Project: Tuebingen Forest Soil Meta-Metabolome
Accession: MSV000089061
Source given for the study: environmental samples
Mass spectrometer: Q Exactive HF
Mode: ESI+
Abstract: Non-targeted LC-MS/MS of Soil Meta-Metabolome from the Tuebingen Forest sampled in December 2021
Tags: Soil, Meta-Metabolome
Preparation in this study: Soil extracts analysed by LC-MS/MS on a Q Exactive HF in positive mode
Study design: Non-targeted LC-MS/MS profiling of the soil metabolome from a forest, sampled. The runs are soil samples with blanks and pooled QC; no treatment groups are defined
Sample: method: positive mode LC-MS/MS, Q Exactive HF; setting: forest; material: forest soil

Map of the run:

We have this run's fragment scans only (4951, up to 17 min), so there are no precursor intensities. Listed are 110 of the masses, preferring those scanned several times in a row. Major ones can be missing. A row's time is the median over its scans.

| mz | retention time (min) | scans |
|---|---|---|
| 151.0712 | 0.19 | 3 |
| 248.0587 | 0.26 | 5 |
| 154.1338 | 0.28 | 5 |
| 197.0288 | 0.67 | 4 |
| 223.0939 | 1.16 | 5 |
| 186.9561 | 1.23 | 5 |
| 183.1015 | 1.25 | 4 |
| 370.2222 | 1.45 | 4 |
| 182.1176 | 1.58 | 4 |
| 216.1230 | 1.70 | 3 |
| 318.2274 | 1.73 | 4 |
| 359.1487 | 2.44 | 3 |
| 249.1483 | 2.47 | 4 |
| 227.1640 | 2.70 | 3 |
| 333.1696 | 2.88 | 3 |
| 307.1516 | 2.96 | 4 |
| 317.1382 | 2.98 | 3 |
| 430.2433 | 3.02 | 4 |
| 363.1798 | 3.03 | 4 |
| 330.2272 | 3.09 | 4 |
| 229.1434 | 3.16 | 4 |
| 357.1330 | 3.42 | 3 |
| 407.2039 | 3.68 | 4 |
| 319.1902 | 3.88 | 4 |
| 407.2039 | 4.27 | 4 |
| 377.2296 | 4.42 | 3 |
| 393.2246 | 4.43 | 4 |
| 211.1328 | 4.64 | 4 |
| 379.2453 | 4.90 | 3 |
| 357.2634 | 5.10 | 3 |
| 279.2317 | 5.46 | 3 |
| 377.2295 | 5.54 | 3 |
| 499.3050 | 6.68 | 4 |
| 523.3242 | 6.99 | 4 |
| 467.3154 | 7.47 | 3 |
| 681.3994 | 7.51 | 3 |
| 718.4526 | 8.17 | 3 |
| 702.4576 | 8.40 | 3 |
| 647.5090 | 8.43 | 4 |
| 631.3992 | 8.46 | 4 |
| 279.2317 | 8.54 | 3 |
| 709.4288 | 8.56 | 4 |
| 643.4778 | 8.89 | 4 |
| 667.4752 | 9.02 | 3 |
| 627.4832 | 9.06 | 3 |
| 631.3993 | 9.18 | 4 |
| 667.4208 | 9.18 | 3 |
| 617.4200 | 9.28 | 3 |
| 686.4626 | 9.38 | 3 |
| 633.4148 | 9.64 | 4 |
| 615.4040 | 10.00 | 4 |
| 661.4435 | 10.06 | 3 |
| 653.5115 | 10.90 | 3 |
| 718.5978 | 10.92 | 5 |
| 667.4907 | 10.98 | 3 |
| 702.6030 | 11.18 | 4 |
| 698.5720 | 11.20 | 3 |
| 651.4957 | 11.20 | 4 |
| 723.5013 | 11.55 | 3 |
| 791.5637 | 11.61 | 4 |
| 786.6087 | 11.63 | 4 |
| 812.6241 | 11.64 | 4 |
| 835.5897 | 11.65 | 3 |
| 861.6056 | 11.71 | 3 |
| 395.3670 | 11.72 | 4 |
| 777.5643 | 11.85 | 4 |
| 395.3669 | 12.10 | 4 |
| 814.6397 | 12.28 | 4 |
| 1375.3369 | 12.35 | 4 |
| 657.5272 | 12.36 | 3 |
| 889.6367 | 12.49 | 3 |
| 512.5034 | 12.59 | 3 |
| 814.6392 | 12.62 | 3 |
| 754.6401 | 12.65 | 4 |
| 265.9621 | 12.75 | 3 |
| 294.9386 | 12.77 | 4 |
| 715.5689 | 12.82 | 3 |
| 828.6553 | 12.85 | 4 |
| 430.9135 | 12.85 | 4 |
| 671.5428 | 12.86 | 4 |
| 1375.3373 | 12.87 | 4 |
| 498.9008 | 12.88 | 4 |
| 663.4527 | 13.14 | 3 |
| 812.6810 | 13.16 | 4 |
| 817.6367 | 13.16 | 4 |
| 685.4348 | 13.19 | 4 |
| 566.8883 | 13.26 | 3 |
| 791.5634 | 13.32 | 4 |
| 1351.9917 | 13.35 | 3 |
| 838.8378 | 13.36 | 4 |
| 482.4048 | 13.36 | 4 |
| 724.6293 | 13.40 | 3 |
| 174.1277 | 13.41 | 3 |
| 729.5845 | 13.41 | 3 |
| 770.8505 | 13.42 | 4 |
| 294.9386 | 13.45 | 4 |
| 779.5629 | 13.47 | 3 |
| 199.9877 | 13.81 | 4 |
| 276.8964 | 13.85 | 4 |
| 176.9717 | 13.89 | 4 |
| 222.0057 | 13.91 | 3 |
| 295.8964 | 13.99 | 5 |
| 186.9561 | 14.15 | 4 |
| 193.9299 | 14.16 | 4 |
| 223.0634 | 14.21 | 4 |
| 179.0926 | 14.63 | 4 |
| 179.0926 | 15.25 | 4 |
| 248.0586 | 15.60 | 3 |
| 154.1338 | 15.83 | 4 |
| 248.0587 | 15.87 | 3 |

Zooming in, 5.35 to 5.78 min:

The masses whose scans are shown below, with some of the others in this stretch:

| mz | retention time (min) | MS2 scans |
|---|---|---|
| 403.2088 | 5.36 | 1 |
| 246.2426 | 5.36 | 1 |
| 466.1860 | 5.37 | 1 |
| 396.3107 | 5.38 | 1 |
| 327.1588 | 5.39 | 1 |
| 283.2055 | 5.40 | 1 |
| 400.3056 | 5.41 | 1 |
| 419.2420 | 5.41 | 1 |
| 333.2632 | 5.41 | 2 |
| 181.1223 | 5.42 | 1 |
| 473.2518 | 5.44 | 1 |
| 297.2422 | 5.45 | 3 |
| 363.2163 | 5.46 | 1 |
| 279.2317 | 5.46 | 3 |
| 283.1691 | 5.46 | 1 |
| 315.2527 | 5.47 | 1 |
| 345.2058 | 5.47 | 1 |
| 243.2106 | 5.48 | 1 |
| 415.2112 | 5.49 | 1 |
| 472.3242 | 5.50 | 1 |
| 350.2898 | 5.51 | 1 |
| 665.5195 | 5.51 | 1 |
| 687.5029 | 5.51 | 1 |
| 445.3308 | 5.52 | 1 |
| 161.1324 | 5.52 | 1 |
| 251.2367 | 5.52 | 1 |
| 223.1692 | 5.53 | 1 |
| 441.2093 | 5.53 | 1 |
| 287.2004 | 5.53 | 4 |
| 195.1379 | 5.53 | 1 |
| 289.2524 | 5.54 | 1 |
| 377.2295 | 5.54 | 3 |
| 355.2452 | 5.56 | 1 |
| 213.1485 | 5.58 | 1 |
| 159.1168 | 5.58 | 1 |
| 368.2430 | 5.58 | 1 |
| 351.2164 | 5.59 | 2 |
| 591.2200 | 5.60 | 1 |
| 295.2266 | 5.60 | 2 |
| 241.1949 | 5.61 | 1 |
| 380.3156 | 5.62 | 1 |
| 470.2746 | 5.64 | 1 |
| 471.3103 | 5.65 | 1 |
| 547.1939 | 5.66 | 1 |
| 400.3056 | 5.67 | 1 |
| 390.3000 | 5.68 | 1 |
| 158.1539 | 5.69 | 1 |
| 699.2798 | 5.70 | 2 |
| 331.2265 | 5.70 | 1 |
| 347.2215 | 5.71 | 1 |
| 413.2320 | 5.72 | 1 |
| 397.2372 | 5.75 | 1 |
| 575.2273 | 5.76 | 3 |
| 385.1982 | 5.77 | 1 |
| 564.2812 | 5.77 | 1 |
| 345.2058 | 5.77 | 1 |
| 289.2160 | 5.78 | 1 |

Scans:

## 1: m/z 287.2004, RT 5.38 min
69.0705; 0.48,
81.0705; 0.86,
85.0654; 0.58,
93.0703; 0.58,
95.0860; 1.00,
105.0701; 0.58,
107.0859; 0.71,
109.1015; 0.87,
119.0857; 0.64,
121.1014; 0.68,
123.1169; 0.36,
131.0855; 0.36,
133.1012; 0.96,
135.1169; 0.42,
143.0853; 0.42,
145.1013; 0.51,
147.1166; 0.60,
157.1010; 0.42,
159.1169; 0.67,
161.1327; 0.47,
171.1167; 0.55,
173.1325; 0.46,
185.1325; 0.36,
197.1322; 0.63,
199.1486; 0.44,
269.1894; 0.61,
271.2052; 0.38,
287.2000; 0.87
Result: The ion is C19H27O2+.
Fragment ions:
  69.0705: C5H9+
  81.0705: C6H9+
  85.0654: C5H9O+
  93.0703: C7H9+ (C12H18O2 lost)
  95.0860: C7H11+ (C12H16O2 lost)
  105.0701: C8H9+ (C11H18O2 lost)
  107.0859: C8H11+ (C11H16O2 lost)
  109.1015: C8H13+ (C11H14O2 lost)
  119.0857: C9H11+ (C10H16O2 lost)
  143.0853: C11H11+ (C8H16O2 lost)
  161.1327: C12H17+ (C7H10O2 lost)
  185.1325: C14H17+ (C5H10O2 lost)
  197.1322: C15H17+ (C4H10O2 lost)
  199.1486: C15H19+ (C4H8O2 lost)
  269.1894: C19H25O+ (H2O lost)
  287.2000: precursor

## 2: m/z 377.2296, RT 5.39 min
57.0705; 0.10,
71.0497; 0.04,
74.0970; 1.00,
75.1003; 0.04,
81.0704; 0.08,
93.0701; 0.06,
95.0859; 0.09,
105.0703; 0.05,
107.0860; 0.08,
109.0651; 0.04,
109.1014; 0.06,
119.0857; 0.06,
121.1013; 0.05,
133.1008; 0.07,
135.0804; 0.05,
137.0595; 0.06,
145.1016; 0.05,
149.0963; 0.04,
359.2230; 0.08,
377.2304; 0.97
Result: Ion C20H34NaO5+, likely [M+Na]+ of C20H34O5; structure open. Some main peaks are unassigned, so the spectrum may be mixed.

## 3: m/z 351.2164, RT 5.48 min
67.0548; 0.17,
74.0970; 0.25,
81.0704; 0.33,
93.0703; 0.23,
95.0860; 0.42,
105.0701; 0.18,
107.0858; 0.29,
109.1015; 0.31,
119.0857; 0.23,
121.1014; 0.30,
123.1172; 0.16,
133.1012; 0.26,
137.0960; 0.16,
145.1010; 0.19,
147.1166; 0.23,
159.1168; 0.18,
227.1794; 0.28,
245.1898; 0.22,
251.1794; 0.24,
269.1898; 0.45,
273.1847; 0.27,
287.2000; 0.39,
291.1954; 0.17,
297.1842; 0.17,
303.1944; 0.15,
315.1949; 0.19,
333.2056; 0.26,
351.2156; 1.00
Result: Ion C20H31O5+, likely [M+H]+ of C20H30O5; structure open.
Candidates for C20H30O5 [M+H]+, with the chance of each:
  CC1C2=CC(=O)OC2(O)CC2C1C(O)CC1C(C)(CO)CCCC21C, p=0.05
  CC1(C(=O)O)CCCC2(C)C3CCC4(CO)CC3(CCC12)CC(=O)O4, p=0.04
  CC12CC3(CCC4C(C)(C(=O)O)CCCC4(C)C3CC1O)CC(=O)O2, p=0.04
  not listed, p=0.87
Fragment ions:
  67.0548: C5H7+
  81.0704: C6H9+
  93.0703: C7H9+
  95.0860: C7H11+
  105.0701: C8H9+
  107.0858: C8H11+
  109.1015: C8H13+
  119.0857: C9H11+
  137.0960: C9H13O+
  227.1794: C17H23+ (C3H8O5 lost)
  245.1898: C17H25O+ (C3H6O4 lost)
  251.1794: C19H23+
  269.1898: C19H25O+
  273.1847: C18H25O2+ (C2H6O3 lost)
  287.2000: C19H27O2+ (CH2O2 + H2O lost)
  291.1954: C18H27O3+ (C2H4O2 lost)
  315.1949: C20H27O3+ (2 H2O lost)
  333.2056: C20H29O4+ (H2O lost)
  351.2156: precursor

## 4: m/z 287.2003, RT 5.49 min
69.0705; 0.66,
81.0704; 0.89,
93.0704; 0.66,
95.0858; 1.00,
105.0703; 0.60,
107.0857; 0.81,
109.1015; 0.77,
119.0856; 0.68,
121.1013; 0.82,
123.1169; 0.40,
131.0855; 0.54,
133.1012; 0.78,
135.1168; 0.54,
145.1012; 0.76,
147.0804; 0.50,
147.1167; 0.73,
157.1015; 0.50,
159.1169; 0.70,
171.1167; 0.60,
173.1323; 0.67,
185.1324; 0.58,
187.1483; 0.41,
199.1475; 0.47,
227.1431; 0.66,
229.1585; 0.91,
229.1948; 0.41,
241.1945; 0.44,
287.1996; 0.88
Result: The ion is C19H27O2+.
Fragment ions:
  69.0705: C5H9+
  81.0704: C6H9+
  93.0704: C7H9+ (C12H18O2 lost)
  95.0858: C7H11+ (C12H16O2 lost)
  105.0703: C8H9+ (C11H18O2 lost)
  107.0857: C8H11+ (C11H16O2 lost)
  109.1015: C8H13+ (C11H14O2 lost)
  119.0856: C9H11+ (C10H16O2 lost)
  147.0804: C10H11O+ (C9H16O lost)
  185.1324: C14H17+ (C5H10O2 lost)
  187.1483: C14H19+ (C5H8O2 lost)
  199.1475: C15H19+ (C4H8O2 lost)
  227.1431: C16H19O+ (C3H8O lost)
  229.1585: C16H21O+ (C3H6O lost)
  229.1948: C17H25+ (C2H2O2 lost)
  241.1945: C18H25+ (CH2O2 lost)
  287.1996: precursor

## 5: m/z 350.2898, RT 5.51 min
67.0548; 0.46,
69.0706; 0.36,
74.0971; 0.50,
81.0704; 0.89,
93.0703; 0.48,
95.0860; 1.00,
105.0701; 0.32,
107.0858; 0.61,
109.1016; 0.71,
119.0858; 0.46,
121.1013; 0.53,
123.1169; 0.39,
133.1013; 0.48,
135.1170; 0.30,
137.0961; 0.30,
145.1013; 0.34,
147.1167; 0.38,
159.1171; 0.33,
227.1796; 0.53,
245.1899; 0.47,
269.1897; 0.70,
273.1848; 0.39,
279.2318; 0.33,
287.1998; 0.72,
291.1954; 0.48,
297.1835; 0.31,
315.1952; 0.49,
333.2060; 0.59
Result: The ion is C18H40NO5+. This ion alone may not settle the call.
Fragment ions:
  67.0548: C5H7+
  69.0706: C5H9+
  81.0704: C6H9+
  93.0703: C7H9+
  95.0860: C7H11+
  105.0701: C8H9+
  107.0858: C8H11+
  109.1016: C8H13+
  119.0858: C9H11+
  137.0961: C9H13O+
  279.2318: C18H31O2+

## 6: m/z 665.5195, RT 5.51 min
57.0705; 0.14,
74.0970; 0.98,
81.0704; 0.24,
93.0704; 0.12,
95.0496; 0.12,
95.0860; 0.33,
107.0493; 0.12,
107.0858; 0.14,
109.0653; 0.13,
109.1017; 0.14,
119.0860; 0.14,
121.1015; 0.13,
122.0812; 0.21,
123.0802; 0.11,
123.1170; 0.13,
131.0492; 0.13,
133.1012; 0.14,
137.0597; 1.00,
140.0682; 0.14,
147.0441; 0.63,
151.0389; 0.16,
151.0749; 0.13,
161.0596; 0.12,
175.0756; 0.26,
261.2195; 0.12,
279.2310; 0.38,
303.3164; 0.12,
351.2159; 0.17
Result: Low-mass fragments fit 151.0389 C8H7O3+, 123.0802 C8H11O+, 122.0812 C4H12NO3+, 119.0860 C9H11+, 109.1017 C8H13+, 109.0653 C7H9O+, 107.0858 C8H11+, 107.0493 C7H7O+, 95.0860 C7H11+, 95.0496 C6H7O+, 93.0704 C7H9+, 81.0704 C6H9+. No confident formula. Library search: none.

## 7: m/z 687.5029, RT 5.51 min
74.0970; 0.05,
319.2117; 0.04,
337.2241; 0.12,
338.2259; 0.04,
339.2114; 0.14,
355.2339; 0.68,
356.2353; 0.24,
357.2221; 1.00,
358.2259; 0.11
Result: Tentative composition C36H72NaO10+. This ion alone may not settle the call.

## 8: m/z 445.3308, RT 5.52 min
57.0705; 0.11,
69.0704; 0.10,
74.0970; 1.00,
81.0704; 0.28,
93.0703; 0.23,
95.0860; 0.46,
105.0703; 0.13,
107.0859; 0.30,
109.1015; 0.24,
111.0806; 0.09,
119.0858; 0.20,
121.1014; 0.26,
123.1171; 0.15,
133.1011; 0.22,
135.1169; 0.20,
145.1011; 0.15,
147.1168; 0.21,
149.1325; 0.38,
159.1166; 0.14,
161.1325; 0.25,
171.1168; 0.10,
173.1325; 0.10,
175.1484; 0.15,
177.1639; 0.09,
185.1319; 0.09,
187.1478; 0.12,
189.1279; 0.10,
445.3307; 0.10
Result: Tentative composition C28H45O4+.
Fragment ions:
  57.0705: C4H9+
  69.0704: C5H9+
  81.0704: C6H9+
  93.0703: C7H9+
  95.0860: C7H11+
  105.0703: C8H9+
  107.0859: C8H11+
  109.1015: C8H13+
  111.0806: C7H11O+
  119.0858: C9H11+
  149.1325: C11H17+
  161.1325: C12H17+
  175.1484: C13H19+
  177.1639: C13H21+
  185.1319: C14H17+
  187.1478: C14H19+
  189.1279: C13H17O+
  445.3307: precursor

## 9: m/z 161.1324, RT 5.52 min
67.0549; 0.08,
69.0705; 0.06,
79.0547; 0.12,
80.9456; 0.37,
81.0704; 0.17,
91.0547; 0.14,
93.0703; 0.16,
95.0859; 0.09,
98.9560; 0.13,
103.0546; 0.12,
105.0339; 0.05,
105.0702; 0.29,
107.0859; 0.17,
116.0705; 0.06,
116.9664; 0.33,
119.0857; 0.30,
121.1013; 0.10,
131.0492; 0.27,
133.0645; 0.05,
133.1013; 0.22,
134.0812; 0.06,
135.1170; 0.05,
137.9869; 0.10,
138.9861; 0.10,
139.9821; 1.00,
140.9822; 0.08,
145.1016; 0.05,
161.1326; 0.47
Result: The ion is C12H17+.

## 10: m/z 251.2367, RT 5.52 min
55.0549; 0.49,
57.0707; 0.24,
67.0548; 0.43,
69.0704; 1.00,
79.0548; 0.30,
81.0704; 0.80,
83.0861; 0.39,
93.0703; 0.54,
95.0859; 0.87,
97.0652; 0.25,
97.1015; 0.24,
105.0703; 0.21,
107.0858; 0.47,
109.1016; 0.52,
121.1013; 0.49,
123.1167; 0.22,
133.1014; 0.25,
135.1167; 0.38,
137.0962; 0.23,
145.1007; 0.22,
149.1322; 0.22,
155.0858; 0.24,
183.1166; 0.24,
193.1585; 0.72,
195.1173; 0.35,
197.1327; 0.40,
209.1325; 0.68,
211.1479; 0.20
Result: Ion C17H31O+, likely [M+H]+ of C17H30O; structure open.
Fragment ions:
  55.0549: C4H7+ (C13H24O lost)
  57.0707: C4H9+ (C13H22O lost)
  67.0548: C5H7+ (C12H24O lost)
  69.0704: C5H9+ (C12H22O lost)
  79.0548: C6H7+ (C11H24O lost)
  81.0704: C6H9+ (C11H22O lost)
  83.0861: C6H11+ (C11H20O lost)
  93.0703: C7H9+ (C10H22O lost)
  95.0859: C7H11+ (C10H20O lost)
  97.0652: C6H9O+ (C11H22 lost)
  97.1015: C7H13+ (C10H18O lost)
  105.0703: C8H9+
  107.0858: C8H11+ (C9H20O lost)
  109.1016: C8H13+ (C9H18O lost)
  137.0962: C9H13O+ (C8H18 lost)
  149.1322: C11H17+ (C6H14O lost)
  193.1585: C13H21O+ (C4H10 lost)

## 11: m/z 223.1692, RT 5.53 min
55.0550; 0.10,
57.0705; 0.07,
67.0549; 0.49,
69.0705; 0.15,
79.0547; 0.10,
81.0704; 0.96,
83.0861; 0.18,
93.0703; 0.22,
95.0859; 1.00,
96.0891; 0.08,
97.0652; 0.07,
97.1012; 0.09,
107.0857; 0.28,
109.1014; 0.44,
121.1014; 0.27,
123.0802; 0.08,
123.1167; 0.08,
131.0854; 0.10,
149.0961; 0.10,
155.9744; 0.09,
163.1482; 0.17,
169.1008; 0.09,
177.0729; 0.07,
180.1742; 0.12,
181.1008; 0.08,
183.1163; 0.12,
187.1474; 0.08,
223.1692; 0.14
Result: The ion is C14H23O2+.
Fragment ions:
  55.0550: C4H7+ (C10H16O2 lost)
  57.0705: C4H9+ (C10H14O2 lost)
  67.0549: C5H7+ (C9H16O2 lost)
  69.0705: C5H9+ (C9H14O2 lost)
  79.0547: C6H7+ (C8H16O2 lost)
  81.0704: C6H9+ (C8H14O2 lost)
  83.0861: C6H11+ (C8H12O2 lost)
  93.0703: C7H9+ (C7H14O2 lost)
  95.0859: C7H11+ (C7H12O2 lost)
  97.0652: C6H9O+ (C8H14O lost)
  97.1012: C7H13+ (C7H10O2 lost)
  107.0857: C8H11+ (C6H12O2 lost)
  109.1014: C8H13+ (C6H10O2 lost)
  123.0802: C8H11O+ (C6H12O lost)
  163.1482: C12H19+ (C2H4O2 lost)
  187.1474: C14H19+ (2 H2O lost)
  223.1692: precursor

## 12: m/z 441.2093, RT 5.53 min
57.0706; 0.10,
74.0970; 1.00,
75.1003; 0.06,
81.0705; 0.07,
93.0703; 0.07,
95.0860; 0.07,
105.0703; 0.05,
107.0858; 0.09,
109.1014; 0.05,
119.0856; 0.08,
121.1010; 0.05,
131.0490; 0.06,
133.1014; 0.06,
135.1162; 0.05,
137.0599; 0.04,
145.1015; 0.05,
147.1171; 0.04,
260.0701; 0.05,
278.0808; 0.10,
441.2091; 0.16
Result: Low-mass fragments fit 131.0490 C9H7O+, 119.0856 C9H11+, 107.0858 C8H11+, 105.0703 C8H9+, 95.0860 C7H11+, 93.0703 C7H9+, 81.0705 C6H9+, 74.0970 C4H12N+. No confident formula. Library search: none.

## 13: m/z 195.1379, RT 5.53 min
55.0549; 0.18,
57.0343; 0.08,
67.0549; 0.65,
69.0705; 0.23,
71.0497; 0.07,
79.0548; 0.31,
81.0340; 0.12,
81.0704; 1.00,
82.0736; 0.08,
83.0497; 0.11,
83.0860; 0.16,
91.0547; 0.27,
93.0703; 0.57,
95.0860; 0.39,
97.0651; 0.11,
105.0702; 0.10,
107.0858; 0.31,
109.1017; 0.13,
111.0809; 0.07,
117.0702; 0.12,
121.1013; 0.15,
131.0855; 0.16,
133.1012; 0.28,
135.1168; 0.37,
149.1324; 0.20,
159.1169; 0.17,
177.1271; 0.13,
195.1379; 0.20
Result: The ion is C12H19O2+.
Fragment ions:
  55.0549: C4H7+ (C8H12O2 lost)
  57.0343: C3H5O+ (C9H14O lost)
  67.0549: C5H7+ (C7H12O2 lost)
  69.0705: C5H9+ (C7H10O2 lost)
  71.0497: C4H7O+ (C8H12O lost)
  79.0548: C6H7+ (C6H12O2 lost)
  81.0340: C5H5O+ (C7H14O lost)
  81.0704: C6H9+ (C6H10O2 lost)
  83.0497: C5H7O+ (C7H12O lost)
  83.0860: C6H11+ (C6H8O2 lost)
  91.0547: C7H7+ (C5H12O2 lost)
  93.0703: C7H9+ (C5H10O2 lost)
  95.0860: C7H11+ (C5H8O2 lost)
  97.0651: C6H9O+ (C6H10O lost)
  105.0702: C8H9+ (C4H10O2 lost)
  107.0858: C8H11+ (C4H8O2 lost)
  109.1017: C8H13+ (C4H6O2 lost)
  111.0809: C7H11O+ (C5H8O lost)
  117.0702: C9H9+
  149.1324: C11H17+ (CH2O2 lost)
  177.1271: C12H17O+ (H2O lost)
  195.1379: precursor

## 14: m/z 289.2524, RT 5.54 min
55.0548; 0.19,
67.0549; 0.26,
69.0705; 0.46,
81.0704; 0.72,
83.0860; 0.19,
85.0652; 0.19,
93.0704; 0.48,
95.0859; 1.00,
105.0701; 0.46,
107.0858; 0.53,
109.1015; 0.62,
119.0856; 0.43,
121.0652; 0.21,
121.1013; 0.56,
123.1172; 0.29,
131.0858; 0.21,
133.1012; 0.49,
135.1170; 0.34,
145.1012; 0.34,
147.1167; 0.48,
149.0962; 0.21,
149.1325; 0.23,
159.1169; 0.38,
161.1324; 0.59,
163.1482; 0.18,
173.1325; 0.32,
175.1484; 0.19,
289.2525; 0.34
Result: The ion is C20H33O+.
Fragment ions:
  55.0548: C4H7+
  67.0549: C5H7+
  69.0705: C5H9+
  81.0704: C6H9+
  83.0860: C6H11+
  85.0652: C5H9O+
  93.0704: C7H9+ (C13H24O lost)
  95.0859: C7H11+ (C13H22O lost)
  105.0701: C8H9+ (C12H24O lost)
  107.0858: C8H11+ (C12H22O lost)
  109.1015: C8H13+ (C12H20O lost)
  119.0856: C9H11+ (C11H22O lost)
  121.0652: C8H9O+ (C12H24 lost)
  149.1325: C11H17+ (C9H16O lost)
  161.1324: C12H17+ (C8H16O lost)
  163.1482: C12H19+ (C8H14O lost)
  175.1484: C13H19+ (C7H14O lost)
  289.2525: precursor

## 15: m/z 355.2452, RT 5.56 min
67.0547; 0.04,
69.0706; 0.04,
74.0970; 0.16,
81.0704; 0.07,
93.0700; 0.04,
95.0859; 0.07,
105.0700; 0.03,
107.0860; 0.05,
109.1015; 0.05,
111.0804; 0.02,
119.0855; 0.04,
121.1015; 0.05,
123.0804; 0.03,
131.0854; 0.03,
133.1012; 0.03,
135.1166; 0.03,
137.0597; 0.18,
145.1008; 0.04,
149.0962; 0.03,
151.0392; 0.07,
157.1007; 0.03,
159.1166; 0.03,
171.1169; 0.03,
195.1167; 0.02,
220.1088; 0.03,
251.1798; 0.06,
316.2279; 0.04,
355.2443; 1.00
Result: Ion C18H36NaO5+, likely [M+Na]+ of C18H36O5; structure open. Likely class: Fatty Acyls. This ion alone may not settle the call.
Fragment ions:
  67.0547: C5H7+
  69.0706: C5H9+
  81.0704: C6H9+
  93.0700: C7H9+
  95.0859: C7H11+
  105.0700: C8H9+
  107.0860: C8H11+
  109.1015: C8H13+
  111.0804: C7H11O+
  119.0855: C9H11+
  123.0804: C8H11O+
  137.0597: C8H9O2+
  355.2443: precursor

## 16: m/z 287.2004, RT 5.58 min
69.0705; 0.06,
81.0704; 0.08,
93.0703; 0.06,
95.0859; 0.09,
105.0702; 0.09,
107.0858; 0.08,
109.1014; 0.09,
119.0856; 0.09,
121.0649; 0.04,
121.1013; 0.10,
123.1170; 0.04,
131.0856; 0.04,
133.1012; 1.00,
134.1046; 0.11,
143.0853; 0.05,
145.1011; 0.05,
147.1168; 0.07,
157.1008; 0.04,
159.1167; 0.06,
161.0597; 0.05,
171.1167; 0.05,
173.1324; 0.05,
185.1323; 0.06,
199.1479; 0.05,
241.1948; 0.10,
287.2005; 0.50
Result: The ion is C19H27O2+.
Fragment ions:
  69.0705: C5H9+
  81.0704: C6H9+
  93.0703: C7H9+ (C12H18O2 lost)
  95.0859: C7H11+ (C12H16O2 lost)
  105.0702: C8H9+ (C11H18O2 lost)
  107.0858: C8H11+ (C11H16O2 lost)
  109.1014: C8H13+ (C11H14O2 lost)
  119.0856: C9H11+ (C10H16O2 lost)
  121.0649: C8H9O+ (C11H18O lost)
  143.0853: C11H11+ (C8H16O2 lost)
  161.0597: C10H9O2+ (C9H18 lost)
  185.1323: C14H17+ (C5H10O2 lost)
  199.1479: C15H19+ (C4H8O2 lost)
  241.1948: C18H25+ (CH2O2 lost)
  287.2005: precursor

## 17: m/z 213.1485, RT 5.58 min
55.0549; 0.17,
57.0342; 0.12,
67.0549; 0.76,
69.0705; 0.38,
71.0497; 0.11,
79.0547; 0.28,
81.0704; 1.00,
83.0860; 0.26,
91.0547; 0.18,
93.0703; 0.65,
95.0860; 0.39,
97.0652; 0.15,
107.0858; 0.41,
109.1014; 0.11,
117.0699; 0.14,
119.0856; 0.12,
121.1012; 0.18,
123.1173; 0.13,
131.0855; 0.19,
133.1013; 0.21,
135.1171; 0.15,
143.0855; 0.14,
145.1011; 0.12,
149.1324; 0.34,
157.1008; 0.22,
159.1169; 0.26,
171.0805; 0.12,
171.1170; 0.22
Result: The ion is C12H21O3+.
Candidates for C12H22O4 [M+H-H2O]+, with the chance of each:
  Dodecanedioic acid, O=C(O)CCCCCCCCCCC(=O)O, p=0.13
  not listed, p=0.87
Fragment ions:
  55.0549: C4H7+ (C8H14O3 lost)
  57.0342: C3H5O+ (C9H16O2 lost)
  67.0549: C5H7+ (C7H14O3 lost)
  69.0705: C5H9+ (C7H12O3 lost)
  71.0497: C4H7O+ (C8H14O2 lost)
  79.0547: C6H7+ (C6H14O3 lost)
  81.0704: C6H9+ (C6H12O3 lost)
  83.0860: C6H11+ (C6H10O3 lost)
  91.0547: C7H7+
  93.0703: C7H9+ (C5H12O3 lost)
  95.0860: C7H11+ (C5H10O3 lost)
  97.0652: C6H9O+ (C6H12O2 lost)
  107.0858: C8H11+ (C4H10O3 lost)
  109.1014: C8H13+ (C4H8O3 lost)
  117.0699: C9H9+
  119.0856: C9H11+
  143.0855: C11H11+
  149.1324: C11H17+ (CH2O2 + H2O lost)

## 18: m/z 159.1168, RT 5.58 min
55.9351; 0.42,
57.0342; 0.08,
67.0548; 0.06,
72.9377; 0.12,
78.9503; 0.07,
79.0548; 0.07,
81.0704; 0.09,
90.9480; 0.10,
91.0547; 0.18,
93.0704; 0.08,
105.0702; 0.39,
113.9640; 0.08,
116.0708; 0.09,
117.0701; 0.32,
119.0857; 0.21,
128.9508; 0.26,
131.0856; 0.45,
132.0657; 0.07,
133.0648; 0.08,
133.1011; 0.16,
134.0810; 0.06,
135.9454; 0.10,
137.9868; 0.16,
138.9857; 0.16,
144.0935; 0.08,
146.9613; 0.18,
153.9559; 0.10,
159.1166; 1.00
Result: The ion is C12H15+.

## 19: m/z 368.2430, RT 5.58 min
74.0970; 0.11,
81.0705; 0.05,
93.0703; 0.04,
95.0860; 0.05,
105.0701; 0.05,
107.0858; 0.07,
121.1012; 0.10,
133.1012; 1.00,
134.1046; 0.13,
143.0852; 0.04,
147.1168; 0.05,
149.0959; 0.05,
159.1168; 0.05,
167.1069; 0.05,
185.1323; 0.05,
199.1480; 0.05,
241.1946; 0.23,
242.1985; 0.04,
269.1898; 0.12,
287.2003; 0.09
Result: Appears at about the same time as scan 3, and the two masses fit one molecule, C20H30O5, as [M+H]+ there and [M+NH4]+ here. So this ion is probably C20H34NO5+.
Fragment ions:
  81.0705: C6H9+
  93.0703: C7H9+
  95.0860: C7H11+
  105.0701: C8H9+
  107.0858: C8H11+
  143.0852: C11H11+
  167.1069: C10H15O2+
  185.1323: C14H17+
  199.1480: C15H19+
  241.1946: C18H25+
  269.1898: C19H25O+
  287.2003: C19H27O2+

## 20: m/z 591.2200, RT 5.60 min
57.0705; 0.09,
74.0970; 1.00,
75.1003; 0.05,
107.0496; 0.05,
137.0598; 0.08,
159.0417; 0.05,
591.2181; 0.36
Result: Low-mass fragments fit 137.0598 C8H9O2+, 107.0496 C7H7O+. No confident formula. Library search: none.

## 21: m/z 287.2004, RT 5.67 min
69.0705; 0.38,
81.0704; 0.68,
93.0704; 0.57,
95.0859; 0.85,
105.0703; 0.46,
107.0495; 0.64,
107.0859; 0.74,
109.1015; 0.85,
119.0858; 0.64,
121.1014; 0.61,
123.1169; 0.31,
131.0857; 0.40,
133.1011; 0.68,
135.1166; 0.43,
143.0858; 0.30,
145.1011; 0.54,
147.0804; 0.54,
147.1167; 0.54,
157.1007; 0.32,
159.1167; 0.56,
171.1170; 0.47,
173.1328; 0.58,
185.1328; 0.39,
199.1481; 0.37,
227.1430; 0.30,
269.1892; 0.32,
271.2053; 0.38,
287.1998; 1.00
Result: The ion is C19H27O2+.
Fragment ions:
  69.0705: C5H9+
  81.0704: C6H9+
  93.0704: C7H9+ (C12H18O2 lost)
  95.0859: C7H11+ (C12H16O2 lost)
  105.0703: C8H9+ (C11H18O2 lost)
  107.0495: C7H7O+ (C12H20O lost)
  107.0859: C8H11+ (C11H16O2 lost)
  109.1015: C8H13+ (C11H14O2 lost)
  119.0858: C9H11+ (C10H16O2 lost)
  143.0858: C11H11+ (C8H16O2 lost)
  147.0804: C10H11O+ (C9H16O lost)
  185.1328: C14H17+ (C5H10O2 lost)
  199.1481: C15H19+ (C4H8O2 lost)
  227.1430: C16H19O+ (C3H8O lost)
  287.1998: precursor

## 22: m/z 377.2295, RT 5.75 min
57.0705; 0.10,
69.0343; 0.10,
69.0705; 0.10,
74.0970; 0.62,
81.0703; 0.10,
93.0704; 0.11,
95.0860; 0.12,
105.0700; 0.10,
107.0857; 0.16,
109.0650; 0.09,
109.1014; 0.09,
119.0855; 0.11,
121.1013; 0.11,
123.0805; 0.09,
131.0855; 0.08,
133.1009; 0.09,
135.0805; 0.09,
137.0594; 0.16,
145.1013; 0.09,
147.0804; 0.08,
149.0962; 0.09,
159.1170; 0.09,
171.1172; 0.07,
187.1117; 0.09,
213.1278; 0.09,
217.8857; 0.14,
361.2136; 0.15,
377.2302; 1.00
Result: Ion C20H34NaO5+, likely [M+Na]+ of C20H34O5; structure open.
Fragment ions:
  57.0705: C4H9+
  69.0343: C4H5O+
  69.0705: C5H9+
  81.0703: C6H9+
  93.0704: C7H9+
  95.0860: C7H11+
  105.0700: C8H9+
  107.0857: C8H11+
  109.0650: C7H9O+
  109.1014: C8H13+
  119.0855: C9H11+
  123.0805: C8H11O+
  135.0805: C9H11O+
  137.0594: C8H9O2+
  147.0804: C10H11O+
  187.1117: C13H15O+
  377.2302: precursor

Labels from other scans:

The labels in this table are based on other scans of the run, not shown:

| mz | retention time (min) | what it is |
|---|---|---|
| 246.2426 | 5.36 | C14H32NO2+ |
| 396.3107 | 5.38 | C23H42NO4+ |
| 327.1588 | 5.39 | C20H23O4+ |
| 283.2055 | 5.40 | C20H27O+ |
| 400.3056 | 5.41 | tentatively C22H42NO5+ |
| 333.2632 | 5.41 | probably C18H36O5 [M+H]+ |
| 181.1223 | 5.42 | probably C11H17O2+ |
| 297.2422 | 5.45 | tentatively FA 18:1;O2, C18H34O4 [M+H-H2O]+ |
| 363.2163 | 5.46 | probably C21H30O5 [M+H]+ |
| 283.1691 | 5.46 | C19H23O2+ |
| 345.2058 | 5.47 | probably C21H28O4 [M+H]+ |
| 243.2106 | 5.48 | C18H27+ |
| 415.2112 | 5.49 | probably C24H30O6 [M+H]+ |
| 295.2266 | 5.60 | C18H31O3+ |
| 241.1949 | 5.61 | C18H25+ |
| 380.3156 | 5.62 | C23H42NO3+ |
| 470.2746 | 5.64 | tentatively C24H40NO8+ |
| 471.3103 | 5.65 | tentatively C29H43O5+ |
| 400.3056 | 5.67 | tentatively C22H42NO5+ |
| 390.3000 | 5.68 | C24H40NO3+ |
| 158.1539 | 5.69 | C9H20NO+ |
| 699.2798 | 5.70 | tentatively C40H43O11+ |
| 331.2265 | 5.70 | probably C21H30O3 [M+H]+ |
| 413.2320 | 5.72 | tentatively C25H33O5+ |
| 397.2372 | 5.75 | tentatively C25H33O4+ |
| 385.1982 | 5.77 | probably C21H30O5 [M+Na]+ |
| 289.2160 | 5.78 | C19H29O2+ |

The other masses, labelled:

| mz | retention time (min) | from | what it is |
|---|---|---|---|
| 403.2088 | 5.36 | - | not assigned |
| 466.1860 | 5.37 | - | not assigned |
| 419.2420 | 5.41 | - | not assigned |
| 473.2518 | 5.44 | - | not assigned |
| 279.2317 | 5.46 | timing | probably [M+H-2H2O]+ of the molecule that gives 297.2422 (tentatively FA 18:1;O2) |
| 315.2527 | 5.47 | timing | probably [M+H]+ of the molecule that gives 297.2422 (tentatively FA 18:1;O2) |
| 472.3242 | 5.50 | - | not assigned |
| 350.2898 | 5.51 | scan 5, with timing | probably [M+NH4]+ of the molecule that gives 355.2452 (C18H36O5) |
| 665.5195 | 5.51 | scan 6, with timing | probably [2M+H]+ of the molecule that gives 355.2452 (C18H36O5) |
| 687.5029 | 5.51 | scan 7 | tentatively C36H72NaO10+ |
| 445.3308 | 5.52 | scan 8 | tentatively C28H45O4+ |
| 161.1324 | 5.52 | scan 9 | probably C12H17+ |
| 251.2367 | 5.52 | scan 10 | probably C17H30O [M+H]+ |
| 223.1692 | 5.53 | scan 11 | C14H23O2+ |
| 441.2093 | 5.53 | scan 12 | not assigned |
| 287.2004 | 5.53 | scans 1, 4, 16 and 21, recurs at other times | C19H27O2+ (perhaps background, or a peak's tail) |
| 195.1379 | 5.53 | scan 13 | C12H19O2+ |
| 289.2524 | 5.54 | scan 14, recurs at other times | C20H33O+ (perhaps background, or a peak's tail) |
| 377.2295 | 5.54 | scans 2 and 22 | probably C20H34O5 [M+Na]+ (the spectrum may be mixed) |
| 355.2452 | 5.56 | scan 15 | probably C18H36O5 [M+Na]+ |
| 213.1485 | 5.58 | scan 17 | C12H21O3+ |
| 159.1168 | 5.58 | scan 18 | probably C12H15+ |
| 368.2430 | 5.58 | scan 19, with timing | probably [M+NH4]+ of the molecule that gives 351.2164 (C20H30O5) |
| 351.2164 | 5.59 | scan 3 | probably C20H30O5 [M+H]+ |
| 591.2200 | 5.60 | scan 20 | not assigned |
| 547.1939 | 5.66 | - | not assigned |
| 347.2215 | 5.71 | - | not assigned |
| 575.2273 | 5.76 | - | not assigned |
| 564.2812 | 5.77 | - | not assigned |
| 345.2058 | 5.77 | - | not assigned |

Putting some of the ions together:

- At 5.45 min, 3 masses probably come from one molecule, tentatively FA 18:1;O2 (C18H34O4): 297.2422 [M+H-H2O]+, 315.2527 [M+H]+ and 279.2317 [M+H-2H2O]+.
- At 5.56 min, 3 masses probably come from one molecule, C18H36O5: 355.2452 [M+Na]+, 350.2898 [M+NH4]+ and 665.5195 [2M+H]+.
- At 5.59 min, 2 masses probably come from one molecule, C20H30O5: 351.2164 [M+H]+ and 368.2430 [M+NH4]+.